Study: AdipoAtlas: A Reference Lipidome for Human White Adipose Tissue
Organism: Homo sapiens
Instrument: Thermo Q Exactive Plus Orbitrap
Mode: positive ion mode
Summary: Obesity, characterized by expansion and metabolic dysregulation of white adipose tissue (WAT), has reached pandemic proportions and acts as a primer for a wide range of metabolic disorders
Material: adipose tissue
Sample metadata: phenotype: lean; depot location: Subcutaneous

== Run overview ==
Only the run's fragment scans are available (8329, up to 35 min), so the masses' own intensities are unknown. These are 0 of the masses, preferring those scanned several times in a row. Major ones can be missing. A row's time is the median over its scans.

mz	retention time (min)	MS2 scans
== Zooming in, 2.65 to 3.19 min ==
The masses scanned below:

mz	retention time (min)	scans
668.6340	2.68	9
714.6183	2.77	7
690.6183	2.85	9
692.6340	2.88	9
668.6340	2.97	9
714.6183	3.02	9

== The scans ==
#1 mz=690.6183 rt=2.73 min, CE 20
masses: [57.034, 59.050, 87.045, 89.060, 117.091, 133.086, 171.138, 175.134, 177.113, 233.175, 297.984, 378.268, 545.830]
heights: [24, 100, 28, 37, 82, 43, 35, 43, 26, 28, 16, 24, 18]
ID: Best ion formula, uncertain: C47H80NO2+.
Peak assignments: m/z 57.034 C3H5O+ | m/z 59.050 C3H7O+ | m/z 87.045 C4H7O2+ | m/z 117.091 C6H13O2+ | m/z 171.138 C10H19O2+

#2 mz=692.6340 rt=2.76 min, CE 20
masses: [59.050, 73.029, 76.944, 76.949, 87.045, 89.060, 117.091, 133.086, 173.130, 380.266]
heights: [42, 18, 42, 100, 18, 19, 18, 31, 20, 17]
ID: Best ion formula, uncertain: C47H82NO2+.

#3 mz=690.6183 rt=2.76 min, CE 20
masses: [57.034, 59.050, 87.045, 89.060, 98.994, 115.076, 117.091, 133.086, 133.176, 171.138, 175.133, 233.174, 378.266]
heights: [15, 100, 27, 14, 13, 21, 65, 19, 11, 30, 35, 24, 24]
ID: Best ion formula, uncertain: C47H80NO2+.
Peak assignments: m/z 57.034 C3H5O+ | m/z 59.050 C3H7O+ | m/z 87.045 C4H7O2+ | m/z 115.076 C6H11O2+ | m/z 117.091 C6H13O2+ | m/z 171.138 C10H19O2+
Chance of each structure for C47H76O2 [M+NH4]+: CCC=CCC=CCC=CCC=CCCCCCC(=O)OC1CCC2(C)C(=CCC3C2CCC2(C)C(C(C)CCC(C)C(C)C)CCC32)C1 (0.19) | SE 29:1/18:4, CCC=CCC=CCC=CCC=CCCCCC(=O)OC1CCC2(C)C(=CCC3C2CCC2(C)C(C(C)CCC(CC)C(C)C)CCC32)C1 (0.08) | other (0.73)

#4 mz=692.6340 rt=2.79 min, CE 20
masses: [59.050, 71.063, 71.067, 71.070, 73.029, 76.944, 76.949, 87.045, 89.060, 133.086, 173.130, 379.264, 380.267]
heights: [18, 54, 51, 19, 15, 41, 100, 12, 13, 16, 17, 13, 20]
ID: Best ion formula, uncertain: C47H82NO2+.

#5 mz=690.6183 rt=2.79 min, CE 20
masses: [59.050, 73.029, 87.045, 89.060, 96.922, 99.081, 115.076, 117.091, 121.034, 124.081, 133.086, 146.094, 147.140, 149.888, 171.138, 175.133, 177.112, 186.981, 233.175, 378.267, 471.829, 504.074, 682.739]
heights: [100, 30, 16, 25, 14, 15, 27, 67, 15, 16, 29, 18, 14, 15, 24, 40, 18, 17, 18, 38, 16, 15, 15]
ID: Best ion formula, uncertain: C47H80NO2+.
Peak assignments: m/z 59.050 C3H7O+ | m/z 73.029 C3H5O2+ | m/z 87.045 C4H7O2+ | m/z 99.081 C6H11O+ | m/z 115.076 C6H11O2+ | m/z 117.091 C6H13O2+ | m/z 171.138 C10H19O2+
Chance of each structure for C47H76O2 [M+NH4]+: CCC=CCC=CCC=CCC=CCCCCCC(=O)OC1CCC2(C)C(=CCC3C2CCC2(C)C(C(C)CCC(C)C(C)C)CCC32)C1 (0.18) | SE 29:1/18:4, CCC=CCC=CCC=CCC=CCCCCC(=O)OC1CCC2(C)C(=CCC3C2CCC2(C)C(C(C)CCC(CC)C(C)C)CCC32)C1 (0.08) | other (0.74)

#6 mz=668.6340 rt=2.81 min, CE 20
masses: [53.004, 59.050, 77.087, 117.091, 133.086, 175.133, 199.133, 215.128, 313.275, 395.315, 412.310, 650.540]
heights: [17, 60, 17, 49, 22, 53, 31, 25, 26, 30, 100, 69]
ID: Best ion formula, uncertain: C45H82NO2+. Much of the strong signal is not assigned to this ion.

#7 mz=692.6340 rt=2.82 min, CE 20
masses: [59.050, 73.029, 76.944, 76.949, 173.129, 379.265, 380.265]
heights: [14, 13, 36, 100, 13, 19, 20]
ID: Best ion formula, uncertain: C47H82NO2+.

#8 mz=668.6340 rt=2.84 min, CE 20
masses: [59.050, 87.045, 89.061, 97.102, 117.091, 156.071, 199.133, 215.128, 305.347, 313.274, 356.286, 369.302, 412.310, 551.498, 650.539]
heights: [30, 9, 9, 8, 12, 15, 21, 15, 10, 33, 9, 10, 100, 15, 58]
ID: Best ion formula, uncertain: C45H82NO2+. Much of the strong signal is not assigned to this ion.

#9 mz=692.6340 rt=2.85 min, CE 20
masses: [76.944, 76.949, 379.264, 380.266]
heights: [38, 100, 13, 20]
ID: Best ion formula, uncertain: C47H82NO2+.

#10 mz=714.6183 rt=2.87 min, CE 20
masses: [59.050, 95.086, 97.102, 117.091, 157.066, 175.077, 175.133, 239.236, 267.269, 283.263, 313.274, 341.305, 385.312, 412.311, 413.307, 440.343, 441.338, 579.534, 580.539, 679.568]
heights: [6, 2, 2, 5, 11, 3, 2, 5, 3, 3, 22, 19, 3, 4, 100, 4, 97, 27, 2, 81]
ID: Best ion formula, uncertain: C47H81NNaO2+. This ion alone may not settle the call.
Peak assignments: m/z 59.050 C3H7O+ | m/z 117.091 C6H13O2+ | m/z 157.066 C11H9O+ | m/z 239.236 C16H31O+

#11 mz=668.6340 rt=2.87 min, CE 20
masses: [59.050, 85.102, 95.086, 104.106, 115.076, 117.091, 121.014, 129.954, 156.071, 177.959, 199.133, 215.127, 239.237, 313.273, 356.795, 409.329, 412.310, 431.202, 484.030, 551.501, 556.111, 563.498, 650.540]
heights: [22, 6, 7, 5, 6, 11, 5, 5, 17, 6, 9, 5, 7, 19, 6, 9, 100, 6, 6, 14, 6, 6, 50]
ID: Best ion formula, uncertain: C45H82NO2+. Much of the strong signal is not assigned to this ion.

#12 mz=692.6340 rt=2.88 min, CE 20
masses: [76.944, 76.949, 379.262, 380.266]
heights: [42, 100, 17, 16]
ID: Best ion formula, uncertain: C47H82NO2+.

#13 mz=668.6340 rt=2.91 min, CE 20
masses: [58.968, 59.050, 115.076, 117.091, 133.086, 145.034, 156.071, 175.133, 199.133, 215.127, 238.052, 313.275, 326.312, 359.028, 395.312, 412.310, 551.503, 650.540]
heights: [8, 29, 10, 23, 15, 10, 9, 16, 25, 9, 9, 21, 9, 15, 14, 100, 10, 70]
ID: Best ion formula, uncertain: C45H82NO2+. Much of the strong signal is not assigned to this ion.

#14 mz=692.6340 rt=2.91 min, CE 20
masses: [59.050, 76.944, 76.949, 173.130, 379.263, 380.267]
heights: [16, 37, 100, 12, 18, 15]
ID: Best ion formula, uncertain: C47H82NO2+.

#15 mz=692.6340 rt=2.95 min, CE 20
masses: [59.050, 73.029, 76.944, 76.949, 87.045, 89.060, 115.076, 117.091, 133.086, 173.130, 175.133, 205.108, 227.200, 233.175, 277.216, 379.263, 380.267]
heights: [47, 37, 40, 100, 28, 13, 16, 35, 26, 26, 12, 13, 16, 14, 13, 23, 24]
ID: Best ion formula, uncertain: C47H82NO2+.
Peak assignments: m/z 59.050 C3H7O+ | m/z 73.029 C3H5O2+ | m/z 87.045 C4H7O2+ | m/z 115.076 C6H11O2+ | m/z 117.091 C6H13O2+ | m/z 227.200 C14H27O2+ | m/z 277.216 C18H29O2+ | m/z 379.263 C26H35O2+
Chance of each structure for C47H78O2 [M+NH4]+: CCCCCC=CCC=CCC=CCC=CCCCC(=O)OC1CCC2(C)C(CCC3C2CCC2(C)C(C(C)CCCC(C)C)CCC32)C1 (0.28) | CCCCCC=CCC=CCC=CCCCCC(=O)OC1CCC2(C)C(=CCC3C2CCC2(C)C(C(C)CCC(CC)C(C)C)CCC32)C1 (0.04) | other (0.68)

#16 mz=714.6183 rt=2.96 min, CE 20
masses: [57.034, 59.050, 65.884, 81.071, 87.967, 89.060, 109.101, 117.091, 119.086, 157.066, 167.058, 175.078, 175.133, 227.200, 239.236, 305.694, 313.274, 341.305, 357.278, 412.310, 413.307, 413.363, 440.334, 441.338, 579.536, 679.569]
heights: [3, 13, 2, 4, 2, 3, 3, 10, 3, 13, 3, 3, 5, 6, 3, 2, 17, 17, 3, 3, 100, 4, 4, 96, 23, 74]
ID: Best ion formula, uncertain: C47H81NNaO2+. This ion alone may not settle the call.
Peak assignments: m/z 59.050 C3H7O+ | m/z 117.091 C6H13O2+ | m/z 157.066 C11H9O+ | m/z 227.200 C14H27O2+

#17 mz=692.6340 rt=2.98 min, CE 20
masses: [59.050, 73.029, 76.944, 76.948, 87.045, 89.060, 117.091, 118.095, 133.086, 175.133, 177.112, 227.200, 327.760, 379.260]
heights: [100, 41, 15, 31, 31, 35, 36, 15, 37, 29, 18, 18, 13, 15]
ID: Best ion formula, uncertain: C47H82NO2+.
Peak assignments: m/z 59.050 C3H7O+ | m/z 73.029 C3H5O2+ | m/z 87.045 C4H7O2+ | m/z 117.091 C6H13O2+ | m/z 227.200 C14H27O2+ | m/z 379.260 C26H35O2+
Chance of each structure for C47H78O2 [M+NH4]+: CCCCCC=CCC=CCC=CCCCCC(=O)OC1CCC2(C)C(=CCC3C2CCC2(C)C(C(C)CCC(CC)C(C)C)CCC32)C1 (0.06) | CCCCCC=CCC=CCC=CCC=CCCCC(=O)OC1CCC2(C)C(CCC3C2CCC2(C)C(C(C)CCCC(C)C)CCC32)C1 (0.05) | other (0.89)

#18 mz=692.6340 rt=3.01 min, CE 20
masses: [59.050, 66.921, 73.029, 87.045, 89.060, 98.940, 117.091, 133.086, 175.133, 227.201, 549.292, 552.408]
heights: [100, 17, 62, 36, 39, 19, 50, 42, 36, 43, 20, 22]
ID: Best ion formula, uncertain: C47H82NO2+.
Peak assignments: m/z 59.050 C3H7O+ | m/z 73.029 C3H5O2+ | m/z 87.045 C4H7O2+ | m/z 117.091 C6H13O2+ | m/z 227.201 C14H27O2+
Chance of each structure for C47H78O2 [M+NH4]+: CCCCCC=CCC=CCC=CCCCCC(=O)OC1CCC2(C)C(=CCC3C2CCC2(C)C(C(C)CCC(CC)C(C)C)CCC32)C1 (0.06) | CCCCCC=CCC=CCC=CCC=CCCCC(=O)OC1CCC2(C)C(CCC3C2CCC2(C)C(C(C)CCCC(C)C)CCC32)C1 (0.05) | other (0.89)

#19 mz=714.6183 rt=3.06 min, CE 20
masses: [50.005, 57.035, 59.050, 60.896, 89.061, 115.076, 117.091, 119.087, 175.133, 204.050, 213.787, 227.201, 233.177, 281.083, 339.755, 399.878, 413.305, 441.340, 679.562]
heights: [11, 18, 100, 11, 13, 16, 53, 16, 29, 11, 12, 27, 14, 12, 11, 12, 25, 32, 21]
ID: Best ion formula, uncertain: C47H81NNaO2+. This ion alone may not settle the call.
Peak assignments: m/z 57.035 C3H5O+ | m/z 59.050 C3H7O+ | m/z 115.076 C6H11O2+ | m/z 117.091 C6H13O2+ | m/z 119.087 C9H11+ | m/z 227.201 C14H27O2+

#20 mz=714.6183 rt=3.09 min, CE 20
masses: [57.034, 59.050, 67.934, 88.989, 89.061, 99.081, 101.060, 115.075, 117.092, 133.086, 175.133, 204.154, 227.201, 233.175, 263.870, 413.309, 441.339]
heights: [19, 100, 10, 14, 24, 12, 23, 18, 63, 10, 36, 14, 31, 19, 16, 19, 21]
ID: Best ion formula, uncertain: C47H81NNaO2+. This ion alone may not settle the call.
Peak assignments: m/z 57.034 C3H5O+ | m/z 59.050 C3H7O+ | m/z 99.081 C6H11O+ | m/z 101.060 C5H9O2+ | m/z 115.075 C6H11O2+ | m/z 117.092 C6H13O2+ | m/z 227.201 C14H27O2+

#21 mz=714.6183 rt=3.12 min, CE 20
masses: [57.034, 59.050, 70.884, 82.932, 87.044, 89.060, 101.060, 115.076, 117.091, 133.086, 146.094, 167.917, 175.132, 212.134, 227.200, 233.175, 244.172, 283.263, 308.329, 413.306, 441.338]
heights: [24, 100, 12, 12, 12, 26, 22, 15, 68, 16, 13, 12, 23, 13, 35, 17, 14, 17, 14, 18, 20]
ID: Best ion formula, uncertain: C47H81NNaO2+. This ion alone may not settle the call.
Peak assignments: m/z 57.034 C3H5O+ | m/z 59.050 C3H7O+ | m/z 87.044 C4H7O2+ | m/z 101.060 C5H9O2+ | m/z 115.076 C6H11O2+ | m/z 117.091 C6H13O2+ | m/z 146.094 C8H13NNa+ | m/z 227.200 C14H27O2+ | m/z 283.263 C18H35O2+ | m/z 308.329 C21H42N+

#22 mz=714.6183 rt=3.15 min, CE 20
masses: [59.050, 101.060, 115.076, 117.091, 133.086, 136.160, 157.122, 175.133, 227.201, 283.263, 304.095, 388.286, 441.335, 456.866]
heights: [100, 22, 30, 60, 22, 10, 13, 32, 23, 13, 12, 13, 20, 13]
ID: Best ion formula, uncertain: C47H81NNaO2+. This ion alone may not settle the call.
Peak assignments: m/z 59.050 C3H7O+ | m/z 101.060 C5H9O2+ | m/z 115.076 C6H11O2+ | m/z 117.091 C6H13O2+ | m/z 227.201 C14H27O2+ | m/z 283.263 C18H35O2+

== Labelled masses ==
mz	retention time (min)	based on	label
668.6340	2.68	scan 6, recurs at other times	tentatively C45H82NO2+ (the spectrum may be mixed) (perhaps background, or a peak's tail)
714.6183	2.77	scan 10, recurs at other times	tentatively C47H81NNaO2+ (perhaps background, or a peak's tail)
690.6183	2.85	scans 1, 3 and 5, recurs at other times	tentatively C47H80NO2+ (perhaps background, or a peak's tail)
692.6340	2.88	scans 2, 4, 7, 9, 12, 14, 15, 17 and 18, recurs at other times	tentatively C47H82NO2+ (perhaps background, or a peak's tail)
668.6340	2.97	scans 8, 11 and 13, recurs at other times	tentatively C45H82NO2+ (the spectrum may be mixed) (perhaps background, or a peak's tail)
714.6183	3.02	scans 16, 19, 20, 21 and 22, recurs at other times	tentatively C47H81NNaO2+ (perhaps background, or a peak's tail)